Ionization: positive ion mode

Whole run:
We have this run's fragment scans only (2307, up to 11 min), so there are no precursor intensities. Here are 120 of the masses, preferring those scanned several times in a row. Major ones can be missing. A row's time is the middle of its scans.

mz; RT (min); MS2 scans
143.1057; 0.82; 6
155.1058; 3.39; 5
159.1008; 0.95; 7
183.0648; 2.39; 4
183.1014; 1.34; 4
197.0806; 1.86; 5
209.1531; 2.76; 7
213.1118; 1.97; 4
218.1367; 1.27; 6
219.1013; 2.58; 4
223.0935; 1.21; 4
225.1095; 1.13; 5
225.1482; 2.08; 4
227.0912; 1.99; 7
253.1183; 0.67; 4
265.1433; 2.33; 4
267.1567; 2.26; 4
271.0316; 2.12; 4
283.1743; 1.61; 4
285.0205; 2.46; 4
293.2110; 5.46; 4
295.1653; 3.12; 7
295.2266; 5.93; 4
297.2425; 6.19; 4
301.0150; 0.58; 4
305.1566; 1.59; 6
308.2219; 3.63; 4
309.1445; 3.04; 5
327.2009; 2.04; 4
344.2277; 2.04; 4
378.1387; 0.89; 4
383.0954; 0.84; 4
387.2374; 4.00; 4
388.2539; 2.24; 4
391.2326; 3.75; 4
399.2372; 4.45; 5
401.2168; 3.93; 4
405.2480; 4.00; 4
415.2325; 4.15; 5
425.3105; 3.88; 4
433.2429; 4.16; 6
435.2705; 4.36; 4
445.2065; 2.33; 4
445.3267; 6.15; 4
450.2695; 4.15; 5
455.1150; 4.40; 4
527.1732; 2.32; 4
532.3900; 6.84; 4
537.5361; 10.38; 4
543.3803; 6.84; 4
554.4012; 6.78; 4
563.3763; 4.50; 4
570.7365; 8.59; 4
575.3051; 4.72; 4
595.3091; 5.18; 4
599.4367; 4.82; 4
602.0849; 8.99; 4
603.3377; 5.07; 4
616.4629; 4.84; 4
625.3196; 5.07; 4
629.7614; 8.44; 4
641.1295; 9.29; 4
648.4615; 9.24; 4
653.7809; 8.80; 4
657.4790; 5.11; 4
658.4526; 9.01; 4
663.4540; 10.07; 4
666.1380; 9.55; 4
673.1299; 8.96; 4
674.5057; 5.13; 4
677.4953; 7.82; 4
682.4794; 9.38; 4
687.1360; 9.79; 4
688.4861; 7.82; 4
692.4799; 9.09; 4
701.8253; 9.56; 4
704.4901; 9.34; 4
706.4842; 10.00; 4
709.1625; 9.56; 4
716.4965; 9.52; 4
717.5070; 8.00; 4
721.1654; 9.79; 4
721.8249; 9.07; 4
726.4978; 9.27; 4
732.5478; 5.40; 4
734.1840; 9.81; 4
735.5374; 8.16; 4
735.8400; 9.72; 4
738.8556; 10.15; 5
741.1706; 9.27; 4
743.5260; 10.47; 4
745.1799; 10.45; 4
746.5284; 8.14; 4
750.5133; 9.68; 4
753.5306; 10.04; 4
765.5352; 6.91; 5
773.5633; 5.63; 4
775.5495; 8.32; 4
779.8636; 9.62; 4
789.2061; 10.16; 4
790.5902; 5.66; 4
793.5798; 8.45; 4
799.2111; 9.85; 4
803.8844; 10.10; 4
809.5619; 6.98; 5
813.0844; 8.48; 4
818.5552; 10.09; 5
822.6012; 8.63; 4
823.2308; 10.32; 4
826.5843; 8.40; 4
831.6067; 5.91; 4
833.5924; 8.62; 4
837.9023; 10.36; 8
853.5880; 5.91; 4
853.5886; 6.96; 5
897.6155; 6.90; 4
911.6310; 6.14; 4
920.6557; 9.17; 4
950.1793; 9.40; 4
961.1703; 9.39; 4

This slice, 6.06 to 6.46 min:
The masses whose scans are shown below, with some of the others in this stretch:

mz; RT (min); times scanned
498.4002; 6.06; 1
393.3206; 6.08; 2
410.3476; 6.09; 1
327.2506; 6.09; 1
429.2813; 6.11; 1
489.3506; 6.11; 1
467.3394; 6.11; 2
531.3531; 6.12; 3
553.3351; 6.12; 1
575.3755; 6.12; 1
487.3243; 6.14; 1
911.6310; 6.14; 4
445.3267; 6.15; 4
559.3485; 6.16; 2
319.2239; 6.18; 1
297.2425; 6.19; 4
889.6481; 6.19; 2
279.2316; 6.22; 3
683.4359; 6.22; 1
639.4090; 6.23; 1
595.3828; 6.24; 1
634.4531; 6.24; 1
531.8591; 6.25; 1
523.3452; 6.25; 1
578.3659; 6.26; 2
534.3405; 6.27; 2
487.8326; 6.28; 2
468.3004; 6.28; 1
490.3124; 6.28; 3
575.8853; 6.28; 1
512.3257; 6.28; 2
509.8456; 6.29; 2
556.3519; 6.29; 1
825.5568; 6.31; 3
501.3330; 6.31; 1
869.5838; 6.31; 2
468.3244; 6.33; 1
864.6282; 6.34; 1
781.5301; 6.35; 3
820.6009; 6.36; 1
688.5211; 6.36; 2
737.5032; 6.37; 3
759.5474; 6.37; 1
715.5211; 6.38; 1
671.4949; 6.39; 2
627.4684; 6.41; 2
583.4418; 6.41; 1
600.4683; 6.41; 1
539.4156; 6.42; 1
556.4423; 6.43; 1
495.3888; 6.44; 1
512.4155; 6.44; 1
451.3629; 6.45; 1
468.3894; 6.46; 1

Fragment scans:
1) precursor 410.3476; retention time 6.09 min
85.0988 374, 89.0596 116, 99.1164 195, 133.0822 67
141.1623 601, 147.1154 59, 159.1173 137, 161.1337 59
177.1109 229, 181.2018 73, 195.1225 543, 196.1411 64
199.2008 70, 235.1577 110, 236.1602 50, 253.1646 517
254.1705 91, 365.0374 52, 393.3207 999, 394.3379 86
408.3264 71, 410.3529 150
Tentative composition C21H48NO6+. Another ion of the same compound would help confirm this.
Peaks:
  m/z 393.3207 C21H45O6+ (loss of NH3)
  m/z 253.1646 C11H25O6+ (loss of C10H23N)
  m/z 195.1225 C8H19O5+
  m/z 159.1173 C12H15+
  m/z 99.1164 C7H15+

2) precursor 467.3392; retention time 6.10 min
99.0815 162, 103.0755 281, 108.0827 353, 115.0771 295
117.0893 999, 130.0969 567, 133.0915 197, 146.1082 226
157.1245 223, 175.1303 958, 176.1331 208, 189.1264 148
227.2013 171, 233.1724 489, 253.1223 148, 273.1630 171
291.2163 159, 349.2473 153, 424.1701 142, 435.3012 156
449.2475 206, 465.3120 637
Tentative composition C27H47O6+. This scan alone may not settle the call. Some main peaks are unassigned, so the spectrum may be mixed.

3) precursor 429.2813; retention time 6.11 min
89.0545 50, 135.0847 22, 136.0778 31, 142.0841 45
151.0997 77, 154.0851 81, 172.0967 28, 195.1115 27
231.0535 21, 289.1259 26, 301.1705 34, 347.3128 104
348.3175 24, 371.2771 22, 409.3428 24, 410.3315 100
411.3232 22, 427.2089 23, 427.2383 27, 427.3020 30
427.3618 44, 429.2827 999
Low-mass fragments fit 172.0967 C8H14NO3+.

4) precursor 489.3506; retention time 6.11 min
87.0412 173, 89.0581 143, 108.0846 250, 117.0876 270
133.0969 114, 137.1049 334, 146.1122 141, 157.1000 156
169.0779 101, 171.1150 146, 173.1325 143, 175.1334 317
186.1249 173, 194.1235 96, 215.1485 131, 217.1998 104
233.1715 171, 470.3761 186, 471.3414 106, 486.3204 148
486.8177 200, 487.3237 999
Low-mass fragments fit 173.1325 C13H17+, 133.0969 C5H13N2O2+.

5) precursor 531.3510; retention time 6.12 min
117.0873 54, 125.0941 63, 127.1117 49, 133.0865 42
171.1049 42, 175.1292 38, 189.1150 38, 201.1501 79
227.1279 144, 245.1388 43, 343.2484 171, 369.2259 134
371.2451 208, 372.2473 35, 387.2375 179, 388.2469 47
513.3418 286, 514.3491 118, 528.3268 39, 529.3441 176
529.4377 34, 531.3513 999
Tentative composition C26H52NaO9+. Another ion of the same compound would help confirm this.

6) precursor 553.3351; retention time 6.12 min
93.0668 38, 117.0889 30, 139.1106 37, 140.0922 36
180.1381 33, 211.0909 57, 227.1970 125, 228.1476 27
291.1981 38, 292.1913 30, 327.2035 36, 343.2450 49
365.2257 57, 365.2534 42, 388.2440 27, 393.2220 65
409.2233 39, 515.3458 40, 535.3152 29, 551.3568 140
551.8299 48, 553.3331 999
Tentative composition C30H49O9+. This scan alone may not settle the call.

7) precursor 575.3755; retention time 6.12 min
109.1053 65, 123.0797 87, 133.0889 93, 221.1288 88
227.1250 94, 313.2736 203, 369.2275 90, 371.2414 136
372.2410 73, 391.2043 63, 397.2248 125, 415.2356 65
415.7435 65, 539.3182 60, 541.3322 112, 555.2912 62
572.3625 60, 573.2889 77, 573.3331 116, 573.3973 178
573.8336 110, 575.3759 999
Tentative composition C28H56NaO10+. This scan alone may not settle the call.

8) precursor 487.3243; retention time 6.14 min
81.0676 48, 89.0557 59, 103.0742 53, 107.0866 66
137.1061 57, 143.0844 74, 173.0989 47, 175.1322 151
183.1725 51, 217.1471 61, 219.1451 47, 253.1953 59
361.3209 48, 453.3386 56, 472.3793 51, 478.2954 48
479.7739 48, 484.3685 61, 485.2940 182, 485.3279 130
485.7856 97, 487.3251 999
Tentative composition C24H48NaO8+. Another ion of the same compound would help confirm this.

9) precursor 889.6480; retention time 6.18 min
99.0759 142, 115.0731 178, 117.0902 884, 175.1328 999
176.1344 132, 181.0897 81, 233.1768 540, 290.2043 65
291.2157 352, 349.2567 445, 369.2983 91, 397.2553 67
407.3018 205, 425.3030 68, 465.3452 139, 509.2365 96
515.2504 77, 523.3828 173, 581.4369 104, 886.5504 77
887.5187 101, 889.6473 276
[M+H]+ of C45H92O16; best candidate, uncertain: CC(O)COC(C)COC(C)COC(C)COC(C)COC(C)COC(C)COC(C)COC(C)COC(C)COC(C)COC(C)COC(C)COC(C)COC(C)CO. This scan alone may not settle the call.
Peaks:
  m/z 889.6473 C45H93O16+ precursor
  m/z 523.3828 C27H55O9+
  m/z 425.3030 C28H41O3+
  m/z 369.2983 C22H41O4+
  m/z 349.2567 C18H37O6+
  m/z 291.2157 C15H31O5+
  m/z 175.1328 C9H19O3+
  m/z 117.0902 C6H13O2+
Chance of each structure for C45H92O16 [M+H]+:
  CC(O)COC(C)COC(C)COC(C)COC(C)COC(C)COC(C)COC(C)COC(C)COC(C)COC(C)COC(C)COC(C)COC(C)COC(C)CO, p=65%
  other, p=35%

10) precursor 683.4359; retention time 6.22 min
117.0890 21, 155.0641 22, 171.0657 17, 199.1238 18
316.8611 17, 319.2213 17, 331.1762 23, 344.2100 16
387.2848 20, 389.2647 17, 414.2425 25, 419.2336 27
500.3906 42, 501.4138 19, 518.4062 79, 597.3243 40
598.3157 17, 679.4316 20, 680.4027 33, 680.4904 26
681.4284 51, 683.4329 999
Tentative composition C37H63O11+. This scan alone may not settle the call.

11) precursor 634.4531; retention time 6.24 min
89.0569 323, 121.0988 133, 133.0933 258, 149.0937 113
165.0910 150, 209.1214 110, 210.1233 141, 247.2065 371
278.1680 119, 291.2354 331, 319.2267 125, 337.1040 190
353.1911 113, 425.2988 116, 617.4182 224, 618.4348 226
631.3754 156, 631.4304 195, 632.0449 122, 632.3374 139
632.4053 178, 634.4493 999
Tentative composition C33H64NO10+.

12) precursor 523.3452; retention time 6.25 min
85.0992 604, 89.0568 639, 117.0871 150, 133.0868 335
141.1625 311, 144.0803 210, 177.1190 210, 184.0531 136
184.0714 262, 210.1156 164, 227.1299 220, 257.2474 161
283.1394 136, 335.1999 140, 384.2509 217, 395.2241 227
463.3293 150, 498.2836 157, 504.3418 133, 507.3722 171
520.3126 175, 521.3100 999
Low-mass fragments fit 144.0803 C10H10N+.

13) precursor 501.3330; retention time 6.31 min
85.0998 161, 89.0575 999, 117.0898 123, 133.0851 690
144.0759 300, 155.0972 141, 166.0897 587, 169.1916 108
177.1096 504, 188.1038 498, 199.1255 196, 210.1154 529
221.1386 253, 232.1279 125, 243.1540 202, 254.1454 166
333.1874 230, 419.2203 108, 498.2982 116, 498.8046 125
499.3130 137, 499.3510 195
Low-mass fragments fit 144.0759 C5H10N3O2+.

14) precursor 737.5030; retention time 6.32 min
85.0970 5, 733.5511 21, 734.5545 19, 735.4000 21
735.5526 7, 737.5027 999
Tentative composition C36H74NaO13+. This scan alone may not settle the call.

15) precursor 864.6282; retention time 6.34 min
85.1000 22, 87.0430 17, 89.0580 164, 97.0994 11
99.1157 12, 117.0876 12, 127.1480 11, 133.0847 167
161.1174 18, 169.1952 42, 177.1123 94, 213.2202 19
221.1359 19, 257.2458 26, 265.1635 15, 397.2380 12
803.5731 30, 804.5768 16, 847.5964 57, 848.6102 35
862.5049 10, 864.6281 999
Tentative composition C42H90NO16+. This scan alone may not settle the call.
Peaks:
  m/z 864.6281 C42H90NO16+ precursor
  m/z 847.5964 C42H87O16+ (loss of NH3)
  m/z 803.5731 C40H83O15+ (loss of C2H7NO)
  m/z 397.2380 C25H33O4+
  m/z 265.1635 C12H25O6+
  m/z 257.2458 C16H33O2+
  m/z 213.2202 C14H29O+
  m/z 177.1123 C8H17O4+
  m/z 169.1952 C12H25+
  m/z 161.1174 C8H17O3+
  m/z 133.0847 C6H13O3+
  m/z 127.1480 C9H19+
  m/z 99.1157 C7H15+
  m/z 87.0430 C4H7O2+
Chance of each structure for C42H86O16 [M+NH4]+:
  CCCCCCCCCCCCOCCOCCOCCOCCOCCOCCOCCOCCOCCOCCOCCOCCOCCOCCOCCO, p=24%
  other, p=76%

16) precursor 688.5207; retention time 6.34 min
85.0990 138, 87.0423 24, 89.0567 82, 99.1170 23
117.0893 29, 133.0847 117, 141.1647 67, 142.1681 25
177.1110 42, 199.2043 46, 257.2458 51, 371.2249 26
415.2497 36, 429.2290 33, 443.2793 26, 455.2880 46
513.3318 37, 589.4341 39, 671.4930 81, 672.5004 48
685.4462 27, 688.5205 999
Composition C34H74NO12+; not identified further.

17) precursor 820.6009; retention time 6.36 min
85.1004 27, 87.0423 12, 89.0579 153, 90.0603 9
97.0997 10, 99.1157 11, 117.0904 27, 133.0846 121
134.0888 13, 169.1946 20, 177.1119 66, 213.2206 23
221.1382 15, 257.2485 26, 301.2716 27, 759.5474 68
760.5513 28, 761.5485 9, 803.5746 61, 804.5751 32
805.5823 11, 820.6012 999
Tentative composition C40H86NO15+. This scan alone may not settle the call.

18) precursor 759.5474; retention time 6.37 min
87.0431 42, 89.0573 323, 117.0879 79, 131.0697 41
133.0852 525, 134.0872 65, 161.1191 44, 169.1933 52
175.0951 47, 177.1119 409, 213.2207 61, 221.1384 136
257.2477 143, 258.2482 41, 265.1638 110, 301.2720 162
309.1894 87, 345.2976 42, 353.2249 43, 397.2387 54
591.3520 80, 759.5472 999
[M+H]+ of C38H78O14; a weak lead is CCCCCCCCCCCCOCCOCCOCCOCCOCCOCCOCCOCCOCCOCCOCCOCCOCCO or something close to it. Likely class: Organooxygen compounds.
Peaks:
  m/z 759.5472 C38H79O14+ precursor
  m/z 353.2249 C27H29+
  m/z 345.2976 C20H41O4+
  m/z 309.1894 C14H29O7+
  m/z 301.2720 C18H37O3+
  m/z 265.1638 C12H25O6+
  m/z 257.2477 C16H33O2+
  m/z 221.1384 C10H21O5+
  m/z 213.2207 C14H29O+
  m/z 177.1119 C8H17O4+
  m/z 133.0852 C6H13O3+
  m/z 131.0697 C6H11O3+
  m/z 87.0431 C4H7O2+
Chance of each structure for C38H78O14 [M+H]+:
  CCCCCCCCCCCCOCCOCCOCCOCCOCCOCCOCCOCCOCCOCCOCCOCCOCCO, p=38%
  other, p=62%

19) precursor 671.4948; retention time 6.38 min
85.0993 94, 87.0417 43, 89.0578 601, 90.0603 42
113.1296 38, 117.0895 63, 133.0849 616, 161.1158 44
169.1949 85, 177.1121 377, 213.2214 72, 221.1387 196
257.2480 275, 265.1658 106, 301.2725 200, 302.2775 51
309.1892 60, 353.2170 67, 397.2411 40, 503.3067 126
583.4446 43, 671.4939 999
Ion C34H71O12+, likely [M+H]+ of C34H70O12; structure open. Likely class: Organooxygen compounds.
Peaks:
  m/z 671.4939 C34H71O12+ precursor
  m/z 503.3067 C22H47O12+ (loss of C12H24)
  m/z 397.2411 C18H37O9+
  m/z 353.2170 C16H33O8+
  m/z 309.1892 C14H29O7+
  m/z 301.2725 C18H37O3+
  m/z 257.2480 C16H33O2+
  m/z 221.1387 C10H21O5+
  m/z 213.2214 C14H29O+
  m/z 177.1121 C8H17O4+
  m/z 169.1949 C12H25+
  m/z 133.0849 C6H13O3+
Chance of each structure for C34H70O12 [M+H]+:
  CCCCCCCCCCCCOCCOCCOCCOCCOCCOCCOCCOCCOCCOCCOCCO, p=45%
  other, p=55%

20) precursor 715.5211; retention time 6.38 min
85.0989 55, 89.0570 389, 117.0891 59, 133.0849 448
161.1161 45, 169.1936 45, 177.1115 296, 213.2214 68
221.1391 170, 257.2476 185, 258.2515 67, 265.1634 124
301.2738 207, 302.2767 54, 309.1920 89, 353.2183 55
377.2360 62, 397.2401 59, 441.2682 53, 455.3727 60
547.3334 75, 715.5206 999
Ion C36H75O13+, likely [M+H]+ of C36H74O13; structure open. Likely class: Organooxygen compounds.
Peaks:
  m/z 715.5206 C36H75O13+ precursor
  m/z 547.3334 C24H51O13+ (loss of C12H24)
  m/z 441.2682 C20H41O10+
  m/z 301.2738 C18H37O3+
  m/z 265.1634 C12H25O6+
  m/z 257.2476 C16H33O2+
  m/z 213.2214 C14H29O+
  m/z 177.1115 C8H17O4+
  m/z 161.1161 C8H17O3+
  m/z 133.0849 C6H13O3+

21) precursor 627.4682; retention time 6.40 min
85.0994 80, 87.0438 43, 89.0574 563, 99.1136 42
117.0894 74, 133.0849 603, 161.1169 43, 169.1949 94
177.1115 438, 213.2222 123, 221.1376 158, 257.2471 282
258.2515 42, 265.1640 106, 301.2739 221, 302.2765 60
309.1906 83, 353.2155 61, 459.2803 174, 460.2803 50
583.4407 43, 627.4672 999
Ion C32H67O11+, likely [M+H]+ of C32H66O11; structure open. Likely class: Organooxygen compounds.
Peaks:
  m/z 627.4672 C32H67O11+ precursor
  m/z 583.4407 C30H63O10+ (loss of C2H4O)
  m/z 459.2803 C20H43O11+ (loss of C12H24)
  m/z 353.2155 C16H33O8+
  m/z 309.1906 C14H29O7+
  m/z 301.2739 C18H37O3+
  m/z 265.1640 C12H25O6+
  m/z 257.2471 C16H33O2+
  m/z 221.1376 C10H21O5+
  m/z 177.1115 C8H17O4+
  m/z 169.1949 C12H25+
  m/z 161.1169 C8H17O3+
  m/z 133.0849 C6H13O3+
  m/z 87.0438 C4H7O2+
Chance of each structure for C32H66O11 [M+H]+:
  CCCCCCCCCCCCOCCOCCOCCOCCOCCOCCOCCOCCOCCOCCO, p=46%
  other, p=54%

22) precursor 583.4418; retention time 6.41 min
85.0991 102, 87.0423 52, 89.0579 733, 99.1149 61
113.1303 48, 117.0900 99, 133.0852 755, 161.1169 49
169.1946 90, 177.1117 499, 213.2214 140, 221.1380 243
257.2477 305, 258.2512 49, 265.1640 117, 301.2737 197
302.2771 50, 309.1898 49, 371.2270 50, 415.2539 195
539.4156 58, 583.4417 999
[M+H]+ of C30H62O10; a weak lead is Polidocanol, CCCCCCCCCCCCOCCOCCOCCOCCOCCOCCOCCOCCOCCO or something close to it. Likely class: Organooxygen compounds.
Peaks:
  m/z 583.4417 C30H63O10+ precursor
  m/z 539.4156 C28H59O9+ (loss of C2H4O)
  m/z 415.2539 C18H39O10+ (loss of C12H24)
  m/z 371.2270 C16H35O9+
  m/z 309.1898 C14H29O7+
  m/z 301.2737 C18H37O3+
  m/z 265.1640 C12H25O6+
  m/z 257.2477 C16H33O2+
  m/z 221.1380 C10H21O5+
  m/z 213.2214 C14H29O+
  m/z 177.1117 C8H17O4+
  m/z 169.1946 C12H25+
  m/z 161.1169 C8H17O3+
  m/z 133.0852 C6H13O3+
  m/z 117.0900 C6H13O2+

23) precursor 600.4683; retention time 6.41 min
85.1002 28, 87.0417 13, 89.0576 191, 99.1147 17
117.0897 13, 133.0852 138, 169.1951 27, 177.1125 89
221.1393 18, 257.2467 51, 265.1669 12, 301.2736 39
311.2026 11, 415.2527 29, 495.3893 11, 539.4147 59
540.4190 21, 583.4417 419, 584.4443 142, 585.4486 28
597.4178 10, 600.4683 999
Elutes with scan 22, and together they fit one molecule, C30H62O10, as [M+H]+ there and [M+NH4]+ here. [M+NH4]+ of C30H62O10; a weak lead is Polidocanol, CCCCCCCCCCCCOCCOCCOCCOCCOCCOCCOCCOCCOCCO or something close to it. Likely class: Organooxygen compounds.
Peaks:
  m/z 600.4683 C30H66NO10+ precursor
  m/z 583.4417 C30H63O10+ (loss of NH3)
  m/z 539.4147 C28H59O9+ (loss of C2H7NO)
  m/z 415.2527 C18H39O10+ (loss of C12H27N)
  m/z 301.2736 C18H37O3+
  m/z 257.2467 C16H33O2+
  m/z 177.1125 C8H17O4+
  m/z 169.1951 C12H25+
  m/z 133.0852 C6H13O3+
  m/z 85.1002 C6H13+

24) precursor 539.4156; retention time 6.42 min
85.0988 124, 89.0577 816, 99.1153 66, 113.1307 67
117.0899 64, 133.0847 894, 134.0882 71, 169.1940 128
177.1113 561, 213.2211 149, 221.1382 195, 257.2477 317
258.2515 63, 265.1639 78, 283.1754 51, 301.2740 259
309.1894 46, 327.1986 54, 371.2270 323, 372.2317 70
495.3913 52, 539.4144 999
Ion C28H59O9+, likely [M+H]+ of C28H58O9; structure open. Another ion of the same compound would help confirm this.
Peaks:
  m/z 539.4144 C28H59O9+ precursor
  m/z 371.2270 C16H35O9+ (loss of C12H24)
  m/z 309.1894 C14H29O7+
  m/z 301.2740 C18H37O3+
  m/z 283.1754 C12H27O7+
  m/z 265.1639 C12H25O6+
  m/z 257.2477 C16H33O2+
  m/z 221.1382 C10H21O5+
  m/z 213.2211 C14H29O+
  m/z 177.1113 C8H17O4+
  m/z 169.1940 C12H25+
  m/z 133.0847 C6H13O3+
  m/z 117.0899 C6H13O2+

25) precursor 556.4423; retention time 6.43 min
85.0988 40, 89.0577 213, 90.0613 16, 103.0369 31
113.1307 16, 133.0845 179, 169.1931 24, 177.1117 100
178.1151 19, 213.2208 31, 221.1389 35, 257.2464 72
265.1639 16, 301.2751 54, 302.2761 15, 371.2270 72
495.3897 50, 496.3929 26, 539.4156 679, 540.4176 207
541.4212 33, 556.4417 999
Comes out with scan 24, and the two masses fit one molecule, C28H58O9, as [M+H]+ there and [M+NH4]+ here. [M+NH4]+ of C28H58O9; a weak lead is Octaethylene glycol monododecyl ether, CCCCCCCCCCCCOCCOCCOCCOCCOCCOCCOCCOCCO or something close to it. Likely class: Organooxygen compounds.
Peaks:
  m/z 556.4417 C28H62NO9+ precursor
  m/z 539.4156 C28H59O9+ (loss of NH3)
  m/z 495.3897 C26H55O8+ (loss of C2H7NO)
  m/z 371.2270 C16H35O9+ (loss of C12H27N)
  m/z 257.2464 C16H33O2+
  m/z 221.1389 C10H21O5+
  m/z 213.2208 C14H29O+
  m/z 177.1117 C8H17O4+

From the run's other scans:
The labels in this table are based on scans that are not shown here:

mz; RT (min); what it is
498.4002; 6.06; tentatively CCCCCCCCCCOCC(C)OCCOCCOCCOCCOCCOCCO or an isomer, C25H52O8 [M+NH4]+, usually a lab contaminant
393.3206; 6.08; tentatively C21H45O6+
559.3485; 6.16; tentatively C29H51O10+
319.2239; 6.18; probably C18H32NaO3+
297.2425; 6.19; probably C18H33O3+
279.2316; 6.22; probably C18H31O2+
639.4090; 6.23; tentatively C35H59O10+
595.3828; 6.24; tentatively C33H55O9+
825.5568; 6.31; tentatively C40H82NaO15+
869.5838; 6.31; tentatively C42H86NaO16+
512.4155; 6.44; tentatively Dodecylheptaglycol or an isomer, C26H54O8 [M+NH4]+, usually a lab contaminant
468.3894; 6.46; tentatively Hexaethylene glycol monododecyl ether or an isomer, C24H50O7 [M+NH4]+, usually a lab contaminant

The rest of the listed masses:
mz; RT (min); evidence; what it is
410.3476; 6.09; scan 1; tentatively C21H48NO6+
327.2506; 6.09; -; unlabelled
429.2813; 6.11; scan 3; unlabelled
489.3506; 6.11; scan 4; unlabelled
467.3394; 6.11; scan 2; tentatively C27H47O6+ (the spectrum may be mixed)
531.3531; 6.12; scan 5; tentatively C26H52NaO9+
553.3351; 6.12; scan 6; tentatively C30H49O9+
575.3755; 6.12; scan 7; tentatively C28H56NaO10+
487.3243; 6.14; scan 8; tentatively C24H48NaO8+
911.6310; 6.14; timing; probably [M+Na]+ of the molecule that gives 889.6481 (C45H92O16), usually a lab contaminant
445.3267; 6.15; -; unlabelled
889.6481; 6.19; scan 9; tentatively CC(O)COC(C)COC(C)COC(C)COC(C)COC(C)COC(C)COC(C)COC(C)COC(C)COC(C)COC(C)COC(C)COC(C)COC(C)CO, C45H92O16 [M+H]+, usually a lab contaminant
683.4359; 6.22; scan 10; tentatively C37H63O11+
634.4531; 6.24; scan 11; tentatively C33H64NO10+
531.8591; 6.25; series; likely an ethoxylated polymer, in a series 44.026 Da apart in neutral mass
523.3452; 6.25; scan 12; unlabelled
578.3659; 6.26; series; likely an ethoxylated polymer, in a series 44.026 Da apart in neutral mass
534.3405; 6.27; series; likely an ethoxylated polymer, in a series 44.026 Da apart in neutral mass
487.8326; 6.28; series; likely an ethoxylated polymer, in a series 44.026 Da apart in neutral mass
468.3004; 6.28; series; likely an ethoxylated polymer, in a series 44.026 Da apart in neutral mass
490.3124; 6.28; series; likely an ethoxylated polymer, in a series 44.026 Da apart in neutral mass
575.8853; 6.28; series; likely an ethoxylated polymer, in a series 44.026 Da apart in neutral mass
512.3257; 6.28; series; likely an ethoxylated polymer, in a series 44.026 Da apart in neutral mass
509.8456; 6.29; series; likely an ethoxylated polymer, in a series 44.026 Da apart in neutral mass
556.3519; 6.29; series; likely an ethoxylated polymer, in a series 44.026 Da apart in neutral mass
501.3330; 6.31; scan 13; unlabelled
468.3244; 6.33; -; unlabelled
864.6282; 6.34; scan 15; tentatively C42H90NO16+
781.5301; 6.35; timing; probably [M+Na]+ of the molecule that gives 759.5474 (C38H78O14), usually a lab contaminant
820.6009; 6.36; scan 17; tentatively C40H86NO15+
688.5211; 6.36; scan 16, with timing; probably [M+NH4]+ of the molecule that gives 671.4949 (C34H70O12), in a PEG-type series, so probably a contaminant
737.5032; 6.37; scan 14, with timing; probably [M+Na]+ of the molecule that gives 715.5211 (C36H74O13), in a PEG-type series, so probably a contaminant
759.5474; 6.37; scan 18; tentatively CCCCCCCCCCCCOCCOCCOCCOCCOCCOCCOCCOCCOCCOCCOCCOCCOCCO or an isomer, C38H78O14 [M+H]+, usually a lab contaminant
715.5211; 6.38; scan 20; probably C36H74O13 [M+H]+, in a PEG-type series, so probably a contaminant
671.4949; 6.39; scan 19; probably C34H70O12 [M+H]+, in a PEG-type series, so probably a contaminant
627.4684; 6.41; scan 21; probably C32H66O11 [M+H]+, in a PEG-type series, so probably a contaminant
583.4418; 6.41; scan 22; tentatively Polidocanol or an isomer, C30H62O10 [M+H]+, usually a lab contaminant
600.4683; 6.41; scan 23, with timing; probably [M+NH4]+ of the molecule that gives 583.4418 (tentatively Polidocanol or an isomer), usually a lab contaminant
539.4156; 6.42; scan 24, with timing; probably [M+H]+ of the molecule that gives 556.4423 (tentatively Octaethylene glycol monododecyl ether or an isomer), usually a lab contaminant
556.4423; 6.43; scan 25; tentatively Octaethylene glycol monododecyl ether or an isomer, C28H58O9 [M+NH4]+, usually a lab contaminant
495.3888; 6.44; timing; probably [M+H]+ of the molecule that gives 512.4155 (tentatively Dodecylheptaglycol or an isomer), usually a lab contaminant
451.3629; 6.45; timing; probably [M+H]+ of the molecule that gives 468.3894 (tentatively Hexaethylene glycol monododecyl ether or an isomer), usually a lab contaminant

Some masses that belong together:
- At 6.19 min, 2 masses probably come from one molecule, tentatively CC(O)COC(C)COC(C)COC(C)COC(C)COC(C)COC(C)COC(C)COC(C)COC(C)COC(C)COC(C)COC(C)COC(C)COC(C)CO (C45H92O16), usually a lab contaminant: 889.6481 [M+H]+ and 911.6310 [M+Na]+.
- At 6.37 min, 2 masses probably come from one molecule, tentatively CCCCCCCCCCCCOCCOCCOCCOCCOCCOCCOCCOCCOCCOCCOCCOCCOCCO or an isomer (C38H78O14), usually a lab contaminant: 759.5474 [M+H]+ and 781.5301 [M+Na]+.
- At 6.38 min, 2 masses probably come from one molecule, C36H74O13, in a PEG-type series, so probably a contaminant: 715.5211 [M+H]+ and 737.5032 [M+Na]+.
- At 6.39 min, 2 masses probably come from one molecule, C34H70O12, in a PEG-type series, so probably a contaminant: 671.4949 [M+H]+ and 688.5211 [M+NH4]+.
- At 6.41 min, 2 masses probably come from one molecule, tentatively Polidocanol or an isomer (C30H62O10), usually a lab contaminant: 583.4418 [M+H]+ and 600.4683 [M+NH4]+.
- At 6.43 min, 2 masses probably come from one molecule, tentatively Octaethylene glycol monododecyl ether or an isomer (C28H58O9), usually a lab contaminant: 556.4423 [M+NH4]+ and 539.4156 [M+H]+.
- At 6.44 min, 2 masses probably come from one molecule, tentatively Dodecylheptaglycol or an isomer (C26H54O8), usually a lab contaminant: 512.4155 [M+NH4]+ and 495.3888 [M+H]+.
- At 6.46 min, 2 masses probably come from one molecule, tentatively Hexaethylene glycol monododecyl ether or an isomer (C24H50O7), usually a lab contaminant: 468.3894 [M+NH4]+ and 451.3629 [M+H]+.